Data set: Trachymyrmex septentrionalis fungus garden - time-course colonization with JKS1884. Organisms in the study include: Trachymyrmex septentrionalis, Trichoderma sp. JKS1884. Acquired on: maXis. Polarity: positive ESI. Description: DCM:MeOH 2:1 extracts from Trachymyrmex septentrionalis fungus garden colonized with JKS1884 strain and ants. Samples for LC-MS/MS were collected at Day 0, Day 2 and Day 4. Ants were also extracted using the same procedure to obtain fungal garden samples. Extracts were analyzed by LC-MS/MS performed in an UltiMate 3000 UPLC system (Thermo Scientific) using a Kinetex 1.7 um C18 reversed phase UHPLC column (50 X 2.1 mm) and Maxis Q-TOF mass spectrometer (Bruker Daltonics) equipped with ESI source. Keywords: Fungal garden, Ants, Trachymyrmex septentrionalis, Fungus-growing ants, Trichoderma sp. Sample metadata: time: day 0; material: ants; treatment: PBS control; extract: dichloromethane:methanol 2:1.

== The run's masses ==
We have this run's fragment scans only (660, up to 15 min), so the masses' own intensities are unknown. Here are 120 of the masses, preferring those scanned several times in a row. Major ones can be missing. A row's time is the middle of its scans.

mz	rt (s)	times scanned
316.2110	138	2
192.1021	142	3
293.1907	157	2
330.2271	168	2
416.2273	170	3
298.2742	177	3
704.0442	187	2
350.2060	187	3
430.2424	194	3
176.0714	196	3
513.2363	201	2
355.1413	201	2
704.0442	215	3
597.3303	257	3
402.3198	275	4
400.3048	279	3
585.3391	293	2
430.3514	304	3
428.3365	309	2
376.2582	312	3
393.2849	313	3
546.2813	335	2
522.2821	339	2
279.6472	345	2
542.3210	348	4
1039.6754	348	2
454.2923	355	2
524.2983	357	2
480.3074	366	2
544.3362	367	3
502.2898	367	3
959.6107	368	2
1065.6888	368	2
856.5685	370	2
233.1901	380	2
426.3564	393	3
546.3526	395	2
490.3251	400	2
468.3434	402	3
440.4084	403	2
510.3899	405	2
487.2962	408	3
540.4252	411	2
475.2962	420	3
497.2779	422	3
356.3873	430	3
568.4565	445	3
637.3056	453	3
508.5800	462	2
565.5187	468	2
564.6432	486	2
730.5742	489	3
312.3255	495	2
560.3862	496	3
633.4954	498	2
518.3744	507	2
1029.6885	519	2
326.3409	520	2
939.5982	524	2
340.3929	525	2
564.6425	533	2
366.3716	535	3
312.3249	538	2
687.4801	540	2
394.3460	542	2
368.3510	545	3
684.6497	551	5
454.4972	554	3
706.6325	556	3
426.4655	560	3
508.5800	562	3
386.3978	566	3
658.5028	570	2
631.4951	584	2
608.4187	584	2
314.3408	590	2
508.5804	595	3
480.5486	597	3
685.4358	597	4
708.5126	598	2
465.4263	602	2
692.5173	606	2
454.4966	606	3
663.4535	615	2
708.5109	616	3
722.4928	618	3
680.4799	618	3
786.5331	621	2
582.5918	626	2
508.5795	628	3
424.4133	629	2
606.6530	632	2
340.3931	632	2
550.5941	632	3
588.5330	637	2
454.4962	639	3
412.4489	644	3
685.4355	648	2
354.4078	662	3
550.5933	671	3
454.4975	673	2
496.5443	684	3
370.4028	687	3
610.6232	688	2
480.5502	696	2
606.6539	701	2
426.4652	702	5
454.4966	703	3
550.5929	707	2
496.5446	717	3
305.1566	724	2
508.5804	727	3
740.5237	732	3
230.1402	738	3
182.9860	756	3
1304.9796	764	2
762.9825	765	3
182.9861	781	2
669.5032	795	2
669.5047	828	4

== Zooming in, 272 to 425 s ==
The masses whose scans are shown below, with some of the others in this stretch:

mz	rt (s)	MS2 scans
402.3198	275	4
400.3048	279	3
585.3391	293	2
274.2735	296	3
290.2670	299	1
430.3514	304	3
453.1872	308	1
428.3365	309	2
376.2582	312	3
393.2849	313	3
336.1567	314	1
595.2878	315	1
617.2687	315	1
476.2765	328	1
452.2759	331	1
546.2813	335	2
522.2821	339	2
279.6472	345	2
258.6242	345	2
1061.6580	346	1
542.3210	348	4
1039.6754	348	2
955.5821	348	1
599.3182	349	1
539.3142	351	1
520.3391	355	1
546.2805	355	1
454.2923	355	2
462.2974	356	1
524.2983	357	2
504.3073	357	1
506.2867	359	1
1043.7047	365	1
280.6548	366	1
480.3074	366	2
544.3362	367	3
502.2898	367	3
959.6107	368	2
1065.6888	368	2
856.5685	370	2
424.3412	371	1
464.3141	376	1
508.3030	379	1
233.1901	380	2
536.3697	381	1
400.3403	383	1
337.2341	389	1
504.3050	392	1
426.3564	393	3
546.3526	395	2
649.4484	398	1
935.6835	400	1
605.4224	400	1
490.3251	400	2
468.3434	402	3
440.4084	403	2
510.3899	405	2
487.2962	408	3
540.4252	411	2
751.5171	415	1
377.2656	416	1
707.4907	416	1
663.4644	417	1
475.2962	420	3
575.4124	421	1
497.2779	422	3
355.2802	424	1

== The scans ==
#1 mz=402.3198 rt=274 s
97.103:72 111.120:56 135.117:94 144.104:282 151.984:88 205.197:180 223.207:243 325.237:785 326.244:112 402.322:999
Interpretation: The ion is C22H44NO5+.

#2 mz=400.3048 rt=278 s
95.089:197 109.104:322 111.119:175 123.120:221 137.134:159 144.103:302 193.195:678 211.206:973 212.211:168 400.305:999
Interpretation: Tentative composition C22H42NO5+. Confidence 0.78.
Annotated peaks: 137.134: C10H17+; 144.103: C7H14NO2+; 193.195: C14H25+; 211.206: C14H27O+; 400.305: C22H42NO5+ (precursor)

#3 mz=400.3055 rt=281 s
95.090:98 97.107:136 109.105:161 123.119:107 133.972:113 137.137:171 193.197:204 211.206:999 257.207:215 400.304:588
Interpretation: Tentative formulas, best first: C22H42NO5+, score 0.25.

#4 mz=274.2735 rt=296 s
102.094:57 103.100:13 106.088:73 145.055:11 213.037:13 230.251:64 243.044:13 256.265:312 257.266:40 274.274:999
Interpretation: The ion is C16H36NO2+. This scan alone may not settle the call. Confidence 0.96.
Possible structures (probability): 0.09 Lauryldiethanolamine, CCCCCCCCCCCCN(CCO)CCO as [M+H]+; 0.06 Palmitic acid, CCCCCCCCCCCCCCCC(=O)O as [M+NH4]+; 0.85 other
Annotated peaks: 256.265: C16H34NO+; 274.274: C16H36NO2+ (precursor)

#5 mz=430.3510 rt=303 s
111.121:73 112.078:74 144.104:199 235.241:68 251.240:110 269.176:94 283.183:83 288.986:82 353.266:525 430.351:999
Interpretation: No confident match or formula.

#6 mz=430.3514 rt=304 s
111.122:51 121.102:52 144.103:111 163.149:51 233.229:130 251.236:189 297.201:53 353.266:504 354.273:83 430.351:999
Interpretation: By mass alone: 163.149 C12H19+, 121.102 C9H13+.

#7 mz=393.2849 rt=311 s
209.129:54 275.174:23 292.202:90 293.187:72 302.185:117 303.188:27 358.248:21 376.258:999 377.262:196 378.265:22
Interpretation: The ion is C21H37N4O3+. Another ion of the same compound would help confirm this.

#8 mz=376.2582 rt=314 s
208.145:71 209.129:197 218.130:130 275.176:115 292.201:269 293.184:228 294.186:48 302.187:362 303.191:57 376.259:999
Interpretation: Tentatively CC(C)(C)C(=O)Nc1cc(NC(=O)C(C)(C)C)cc(NC(=O)C(C)(C)C)c1 (C21H33N3O3, [M+H]+). Confidence 0.70. Class: Benzene and substituted derivatives.
Possible structures for C21H33N3O3 [M+H]+ (probability): 0.70 CC(C)(C)C(=O)Nc1cc(NC(=O)C(C)(C)C)cc(NC(=O)C(C)(C)C)c1; 0.30 other
Annotated peaks: 208.145: C11H18N3O+; 209.129: C11H17N2O2+; 218.130: C12H16N3O+; 275.176: C16H23N2O2+; 302.187: C17H24N3O2+; 376.259: C21H34N3O3+ (precursor)

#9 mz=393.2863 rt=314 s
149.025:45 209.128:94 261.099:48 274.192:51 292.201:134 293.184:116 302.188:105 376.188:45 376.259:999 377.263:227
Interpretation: Comes out with scan 8, and the two masses fit one molecule, C21H33N3O3, as [M+H]+ there and [M+NH4]+ here. That would make the ion C21H37N4O3+.
Annotated peaks: 149.025: C8H5O3+; 274.192: C16H24N3O+; 302.188: C19H26O3+•; 376.259: C21H34N3O3+

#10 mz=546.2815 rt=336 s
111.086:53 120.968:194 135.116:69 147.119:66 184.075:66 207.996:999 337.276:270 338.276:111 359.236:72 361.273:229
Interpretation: Tentative composition C26H45NO9P+. Confidence 0.55.
Annotated peaks: 337.276: C21H37O3+; 359.236: C19H36O4P+; 361.273: C23H37O3+

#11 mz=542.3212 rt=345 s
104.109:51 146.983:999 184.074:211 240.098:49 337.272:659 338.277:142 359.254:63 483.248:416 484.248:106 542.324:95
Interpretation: Likely formula C26H50NO7P ([M+Na]+, ion C26H50NNaO7P+). Confidence 0.99. Class: Glycerophospholipids.
Annotated peaks: 104.109: C5H14NO+; 146.983: C2H5NaO4P+; 337.272: C19H38NaO3+; 483.248: C23H41NaO7P+; 484.248: C22H40NNaO7P+; 542.324: C26H50NNaO7P+ (precursor)

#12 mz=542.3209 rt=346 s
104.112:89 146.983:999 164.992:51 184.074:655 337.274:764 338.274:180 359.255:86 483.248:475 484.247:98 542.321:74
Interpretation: Likely formula C26H50NO7P ([M+Na]+, ion C26H50NNaO7P+). Confidence 0.96. Class: Glycerophospholipids.
Annotated peaks: 146.983: C2H5NaO4P+; 359.255: C21H36NaO3+; 483.248: C23H41NaO7P+; 484.247: C22H40NNaO7P+; 542.321: C26H50NNaO7P+ (precursor)

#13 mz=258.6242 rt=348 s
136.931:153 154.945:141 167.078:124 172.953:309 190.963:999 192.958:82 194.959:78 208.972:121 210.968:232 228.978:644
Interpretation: Reads as inorganic or metal-containing ion. Confidence 0.80.

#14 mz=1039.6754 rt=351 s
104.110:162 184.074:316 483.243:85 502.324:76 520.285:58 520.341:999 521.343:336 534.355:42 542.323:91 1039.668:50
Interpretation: Appears at about the same time as scan 11, and together they fit one molecule, C26H50NO7P, as [M+Na]+ there and [2M+H]+ here. The ion is then C52H101N2O14P2+.

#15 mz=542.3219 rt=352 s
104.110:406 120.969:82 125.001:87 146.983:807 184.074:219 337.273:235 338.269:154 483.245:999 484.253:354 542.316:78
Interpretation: Tentative composition C26H50NNaO7P+.

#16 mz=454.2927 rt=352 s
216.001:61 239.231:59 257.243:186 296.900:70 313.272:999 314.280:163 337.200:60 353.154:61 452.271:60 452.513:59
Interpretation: The ion is C21H45NO7P+. This scan alone may not settle the call.

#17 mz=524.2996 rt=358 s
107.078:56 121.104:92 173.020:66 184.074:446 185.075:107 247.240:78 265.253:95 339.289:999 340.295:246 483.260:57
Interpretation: Likely formula C24H46NO9P ([M+H]+, ion C24H47NO9P+). Confidence 0.89. Class: Glycerophospholipids. This scan alone may not settle the call.
Annotated peaks: 184.074: C5H15NO4P+; 265.253: C18H33O+; 339.289: C21H39O3+

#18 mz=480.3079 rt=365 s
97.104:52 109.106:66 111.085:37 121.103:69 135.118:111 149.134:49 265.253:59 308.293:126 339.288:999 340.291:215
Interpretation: The ion is C23H47NO7P+. This scan alone may not settle the call.

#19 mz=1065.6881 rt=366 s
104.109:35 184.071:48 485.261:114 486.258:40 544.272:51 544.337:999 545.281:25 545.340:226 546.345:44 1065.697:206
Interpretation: The ion is C52H104N2NaO14P2+. Much of the strong signal is not assigned to this ion.

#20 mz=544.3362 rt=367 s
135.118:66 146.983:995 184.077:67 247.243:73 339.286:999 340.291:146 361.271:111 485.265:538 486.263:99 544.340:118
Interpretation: The ion is C26H52NNaO7P+. Confidence 1.00. Class: Glycerophospholipids.
Annotated peaks: 135.118: C10H15+; 146.983: C2H5NaO4P+; 184.077: C12H10NO+; 247.243: C18H31+; 485.265: C23H43NaO7P+; 486.263: C22H42NNaO7P+; 544.340: C26H52NNaO7P+ (precursor)

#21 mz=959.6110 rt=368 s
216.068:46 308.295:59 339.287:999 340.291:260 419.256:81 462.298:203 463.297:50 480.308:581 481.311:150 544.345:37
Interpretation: The ion is C46H93N2O14P2+.

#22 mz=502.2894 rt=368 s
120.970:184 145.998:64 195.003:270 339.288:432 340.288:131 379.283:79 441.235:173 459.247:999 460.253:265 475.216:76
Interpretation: The ion is C23H46NNaO7P+.

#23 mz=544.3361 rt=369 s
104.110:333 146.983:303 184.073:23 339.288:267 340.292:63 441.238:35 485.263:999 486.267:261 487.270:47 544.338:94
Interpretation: The ion is C26H52NNaO7P+. Confidence 1.00. Class: Glycerophospholipids.
Annotated peaks: 146.983: C2H5NaO4P+; 339.288: C19H40NaO3+; 485.263: C23H43NaO7P+; 544.338: C26H52NNaO7P+ (precursor)

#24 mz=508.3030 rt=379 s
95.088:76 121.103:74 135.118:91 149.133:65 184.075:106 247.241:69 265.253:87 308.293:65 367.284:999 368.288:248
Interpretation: The ion is C24H47NO8P+. Confidence 1.00. Class: Glycerophospholipids.
Annotated peaks: 121.103: C9H13+; 135.118: C10H15+; 149.133: C11H17+; 184.075: C5H15NO4P+; 265.253: C18H33O+; 367.284: C22H39O4+

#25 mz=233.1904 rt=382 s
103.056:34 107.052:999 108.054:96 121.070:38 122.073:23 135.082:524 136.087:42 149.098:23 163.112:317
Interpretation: Tentative composition C16H25O+. This scan alone may not settle the call. Much of the strong signal is not assigned to this ion.

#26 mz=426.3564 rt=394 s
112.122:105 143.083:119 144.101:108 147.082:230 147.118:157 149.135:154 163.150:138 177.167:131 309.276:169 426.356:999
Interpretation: By mass alone: 163.150 C12H19+, 147.118 C11H15+.

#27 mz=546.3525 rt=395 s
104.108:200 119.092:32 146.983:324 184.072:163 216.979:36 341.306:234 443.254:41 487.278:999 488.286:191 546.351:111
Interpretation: A weak lead: LPC 18:0, C26H54NO7P, [M+Na]+.

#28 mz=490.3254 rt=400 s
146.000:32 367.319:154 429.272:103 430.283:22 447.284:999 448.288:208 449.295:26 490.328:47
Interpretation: The ion is C23H50NNaO6P+. This scan alone may not settle the call.

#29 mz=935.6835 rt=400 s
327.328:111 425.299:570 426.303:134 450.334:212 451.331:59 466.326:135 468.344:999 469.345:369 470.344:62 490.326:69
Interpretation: The ion is C46H101N2O12P2+. Confidence 0.98. Class: Glycerophospholipids.
Annotated peaks: 327.328: C21H43O2+

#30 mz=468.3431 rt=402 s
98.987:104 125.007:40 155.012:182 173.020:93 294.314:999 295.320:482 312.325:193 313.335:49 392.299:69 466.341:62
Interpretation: The ion is C23H51NO6P+. This scan alone may not settle the call.

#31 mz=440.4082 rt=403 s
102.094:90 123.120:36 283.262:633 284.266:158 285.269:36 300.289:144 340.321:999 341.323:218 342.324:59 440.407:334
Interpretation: Likely formula C27H53NO3 ([M+H]+, ion C27H54NO3+). This scan alone may not settle the call. Confidence 0.91.
Possible structures for C27H53NO3 [M+H]+ (probability): 0.18 CCCCCCCCCCCCCCCC(=O)OCCN1C(C)(C)CC(O)CC1(C)C (in silico); 0.82 other
Annotated peaks: 300.289: C18H38NO2+; 340.321: C21H42NO2+

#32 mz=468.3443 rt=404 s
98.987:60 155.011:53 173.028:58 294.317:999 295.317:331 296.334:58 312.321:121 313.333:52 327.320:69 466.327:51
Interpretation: A weak lead: LPE O-18:0, C23H50NO6P, [M+H]+. This scan alone may not settle the call. Confidence 0.61.
Annotated peaks: 155.011: C3H8O5P+; 294.317: C20H40N+; 296.334: C20H42N+

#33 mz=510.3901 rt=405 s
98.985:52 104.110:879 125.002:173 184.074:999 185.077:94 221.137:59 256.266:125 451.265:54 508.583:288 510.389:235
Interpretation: Likely formula C26H56NO6P ([M+H]+, ion C26H57NO6P+). This scan alone may not settle the call. Confidence 0.92.
Possible structures (probability): 0.04 CCCCCCCCCCCCCCCCCOCC(COP(=O)([O-])OCC[N+](C)(C)C)OC as [M+H]+; 0.04 1-O-Hexadecyl-2-O-ethyl-glycero-3-phosphocholine, CCCCCCCCCCCCCCCCOCC(COP(=O)(O)OCC[N+](C)(C)C)OCC as [M+H]+; 0.03 CCCCCCCCCCCCCCCCCCC(OP(=O)(O)OCC[N+](C)(C)C)C(O)CO as [M+H]+; 0.89 other
Annotated peaks: 98.985: H4O4P+; 125.002: C2H6O4P+; 184.074: C5H15NO4P+; 256.266: C16H34NO+; 510.389: C26H57NO6P+ (precursor)

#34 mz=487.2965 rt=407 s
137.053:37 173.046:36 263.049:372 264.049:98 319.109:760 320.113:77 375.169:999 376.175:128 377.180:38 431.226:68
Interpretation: Likely formula C29H43O4P ([M+H]+, ion C29H44O4P+). This scan alone may not settle the call. Confidence 0.88.
Possible structures for C29H43O4P [M+H]+ (probability): 0.43 CC(C)(C)c1cc2c(c(C(C)(C)C)c1)OP(=O)(O)Oc1c(cc(C(C)(C)C)cc1C(C)(C)C)C2; 0.03 CC(C)(C)c1ccc2c(C(C)(C)C)c1Cc1c(C(C)(C)C)ccc(c1C(C)(C)C)OP(=O)(O)O2; 0.03 COP1(=O)Oc2c(cc(C(C)(C)C)cc2C(C)(C)C)-c2cc(C(C)(C)C)cc(C(C)(C)C)c2O1; 0.03 CC(C)(C)c1cc2c(c(C(C)(C)C)c1)Cc1c(cc(C(C)(C)C)cc1C(C)(C)C)OP(=O)(O)O2; 0.48 other
Annotated peaks: 263.049: C13H12O4P+; 319.109: C17H20O4P+

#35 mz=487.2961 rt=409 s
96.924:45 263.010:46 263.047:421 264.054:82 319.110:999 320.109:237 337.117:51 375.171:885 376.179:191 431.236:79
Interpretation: Tentatively CC(C)(C)c1cc2c(c(C(C)(C)C)c1)OP(=O)(O)Oc1c(cc(C(C)(C)C)cc1C(C)(C)C)C2 (C29H43O4P, [M+H]+). Confidence 0.57.
Possible structures for C29H43O4P [M+H]+ (probability): 0.57 CC(C)(C)c1cc2c(c(C(C)(C)C)c1)OP(=O)(O)Oc1c(cc(C(C)(C)C)cc1C(C)(C)C)C2; 0.43 other
Annotated peaks: 263.047: C13H12O4P+; 319.110: C17H20O4P+; 376.179: C21H29O4P+•; 431.236: C25H36O4P+

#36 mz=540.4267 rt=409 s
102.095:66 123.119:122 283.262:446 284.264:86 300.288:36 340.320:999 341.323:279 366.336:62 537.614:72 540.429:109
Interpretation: Tentative composition C31H58NO6+. This scan alone may not settle the call.

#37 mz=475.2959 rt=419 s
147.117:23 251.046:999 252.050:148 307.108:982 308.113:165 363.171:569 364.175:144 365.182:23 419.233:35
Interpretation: Tentative composition C28H44O4P+. This scan alone may not settle the call.

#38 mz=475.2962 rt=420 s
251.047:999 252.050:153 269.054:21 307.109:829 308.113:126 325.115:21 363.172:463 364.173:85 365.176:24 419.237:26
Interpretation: Likely formula C28H43O4P ([M+H]+, ion C28H44O4P+). Confidence 0.90. Class: Organic phosphoric acids and derivatives.
Annotated peaks: 251.047: C12H12O4P+; 363.172: C20H28O4P+

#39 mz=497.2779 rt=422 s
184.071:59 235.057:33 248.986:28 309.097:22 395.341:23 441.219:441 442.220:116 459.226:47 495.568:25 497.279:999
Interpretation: Comes out with scan 38, and the two masses fit one molecule, C28H43O4P, as [M+H]+ there and [M+Na]+ here. From this scan alone: Tentative composition C24H41N4O5S+. This scan alone may not settle the call. Confidence 0.69.
Possible structures for C24H40N4O5S [M+H]+ (probability): 0.24 Cc1c(C)c(S(=O)(=O)NC(N)=NCCCC(N)C(=O)OC(C)(C)C)c(C)c2c1OC(C)(C)CC2; 0.15 Cc1c(C)c(S(=O)(=O)NC(N)=NCCCCNC(=O)OC(C)(C)C)c(C)c2c1OC(C)(C)CC2; 0.61 other
Annotated peaks: 441.219: C20H33N4O5S+; 497.279: C24H41N4O5S+ (precursor)

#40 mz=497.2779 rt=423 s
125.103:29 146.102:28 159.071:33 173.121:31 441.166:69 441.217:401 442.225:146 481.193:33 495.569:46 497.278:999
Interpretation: Appears at about the same time as scan 38, and together they fit one molecule, C28H43O4P, as [M+H]+ there and [M+Na]+ here. Going by this scan only: Tentative composition C24H41N4O5S+. This scan alone may not settle the call. Confidence 0.69.
Possible structures for C24H40N4O5S [M+H]+ (probability): 0.24 Cc1c(C)c(S(=O)(=O)NC(N)=NCCCC(N)C(=O)OC(C)(C)C)c(C)c2c1OC(C)(C)CC2; 0.15 Cc1c(C)c(S(=O)(=O)NC(N)=NCCCCNC(=O)OC(C)(C)C)c(C)c2c1OC(C)(C)CC2; 0.61 other
Annotated peaks: 159.071: C5H11N4S+; 441.217: C20H33N4O5S+; 442.225: C20H34N4O5S+•; 497.278: C24H41N4O5S+ (precursor)

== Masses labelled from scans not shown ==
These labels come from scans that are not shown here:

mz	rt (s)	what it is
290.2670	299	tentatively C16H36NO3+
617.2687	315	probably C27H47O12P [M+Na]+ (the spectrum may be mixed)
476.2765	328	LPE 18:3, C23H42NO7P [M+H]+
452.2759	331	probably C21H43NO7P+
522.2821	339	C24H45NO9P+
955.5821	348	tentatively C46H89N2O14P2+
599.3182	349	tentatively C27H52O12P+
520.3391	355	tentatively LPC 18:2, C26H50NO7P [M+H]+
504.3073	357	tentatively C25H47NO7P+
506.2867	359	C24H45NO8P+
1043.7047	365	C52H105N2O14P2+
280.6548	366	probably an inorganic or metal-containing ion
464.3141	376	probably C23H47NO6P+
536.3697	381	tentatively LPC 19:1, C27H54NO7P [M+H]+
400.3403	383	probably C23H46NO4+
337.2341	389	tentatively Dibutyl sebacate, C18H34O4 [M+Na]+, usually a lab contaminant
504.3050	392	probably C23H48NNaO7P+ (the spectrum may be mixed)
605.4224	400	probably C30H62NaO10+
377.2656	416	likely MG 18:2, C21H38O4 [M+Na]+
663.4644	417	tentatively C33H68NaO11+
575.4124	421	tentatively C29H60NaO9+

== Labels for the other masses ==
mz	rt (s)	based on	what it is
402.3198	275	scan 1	probably C22H44NO5+
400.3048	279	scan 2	tentatively C22H42NO5+
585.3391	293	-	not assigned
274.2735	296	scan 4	probably C16H36NO2+
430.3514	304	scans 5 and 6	not assigned
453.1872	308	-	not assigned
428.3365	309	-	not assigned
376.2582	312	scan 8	tentatively CC(C)(C)C(=O)Nc1cc(NC(=O)C(C)(C)C)cc(NC(=O)C(C)(C)C)c1, C21H33N3O3 [M+H]+, usually a lab contaminant
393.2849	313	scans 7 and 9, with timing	probably [M+NH4]+ of the molecule that gives 376.2582 (C21H33N3O3), usually a lab contaminant
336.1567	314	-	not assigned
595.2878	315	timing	probably [M+H]+ of the molecule that gives 617.2687 (C27H47O12P)
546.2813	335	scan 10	tentatively C26H45NO9P+
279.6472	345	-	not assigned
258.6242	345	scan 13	probably an inorganic or metal-containing ion
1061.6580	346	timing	probably [2M+Na]+ of the molecule that gives 542.3210 (C26H50NO7P)
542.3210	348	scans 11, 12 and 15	probably C26H50NO7P [M+Na]+
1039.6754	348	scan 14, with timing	probably [2M+H]+ of the molecule that gives 542.3210 (C26H50NO7P)
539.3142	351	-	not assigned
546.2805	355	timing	probably [M+Na]+ of the molecule that gives 524.2983 (C24H46NO9P)
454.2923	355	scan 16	probably C21H45NO7P+
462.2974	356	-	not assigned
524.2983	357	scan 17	probably C24H46NO9P [M+H]+
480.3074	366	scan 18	probably C23H47NO7P+
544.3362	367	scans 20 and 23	C26H52NNaO7P+
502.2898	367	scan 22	probably C23H46NNaO7P+
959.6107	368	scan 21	probably C46H93N2O14P2+
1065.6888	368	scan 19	probably C52H104N2NaO14P2+ (the spectrum may be mixed)
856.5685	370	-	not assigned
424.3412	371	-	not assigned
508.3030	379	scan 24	C24H47NO8P+
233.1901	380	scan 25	tentatively C16H25O+ (the spectrum may be mixed)
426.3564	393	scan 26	not assigned
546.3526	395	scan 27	tentatively LPC 18:0, C26H54NO7P [M+Na]+
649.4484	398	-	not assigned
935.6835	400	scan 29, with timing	probably [2M+H]+ of the molecule that gives 468.3434 (tentatively LPE O-18:0)
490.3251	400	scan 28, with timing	probably [M+Na]+ of the molecule that gives 468.3434 (tentatively LPE O-18:0)
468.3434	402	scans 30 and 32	tentatively LPE O-18:0, C23H50NO6P [M+H]+
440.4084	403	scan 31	probably C27H53NO3 [M+H]+
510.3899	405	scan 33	probably C26H56NO6P [M+H]+
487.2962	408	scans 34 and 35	tentatively CC(C)(C)c1cc2c(c(C(C)(C)C)c1)OP(=O)(O)Oc1c(cc(C(C)(C)C)cc1C(C)(C)C)C2, C29H43O4P [M+H]+, usually a lab contaminant
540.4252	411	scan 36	tentatively C31H58NO6+
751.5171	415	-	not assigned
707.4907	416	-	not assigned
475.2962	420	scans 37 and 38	probably C28H43O4P [M+H]+
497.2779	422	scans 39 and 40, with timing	tentatively C24H41N4O5S+, though it may just be [M+Na]+ of the molecule that gives 475.2962 (C28H43O4P)
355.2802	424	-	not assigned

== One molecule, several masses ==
- At 312 s, 2 masses probably come from one molecule, tentatively CC(C)(C)C(=O)Nc1cc(NC(=O)C(C)(C)C)cc(NC(=O)C(C)(C)C)c1 (C21H33N3O3), usually a lab contaminant: 376.2582 [M+H]+ and 393.2849 [M+NH4]+.
- At 315 s, 2 masses probably come from one molecule, C27H47O12P: 617.2687 [M+Na]+ and 595.2878 [M+H]+.
- At 348 s, 3 masses probably come from one molecule, C26H50NO7P: 542.3210 [M+Na]+, 1039.6754 [2M+H]+ and 1061.6580 [2M+Na]+.
- At 357 s, 2 masses probably come from one molecule, C24H46NO9P: 524.2983 [M+H]+ and 546.2805 [M+Na]+.
- At 402 s, 3 masses probably come from one molecule, tentatively LPE O-18:0 (C23H50NO6P): 468.3434 [M+H]+, 490.3251 [M+Na]+ and 935.6835 [2M+H]+.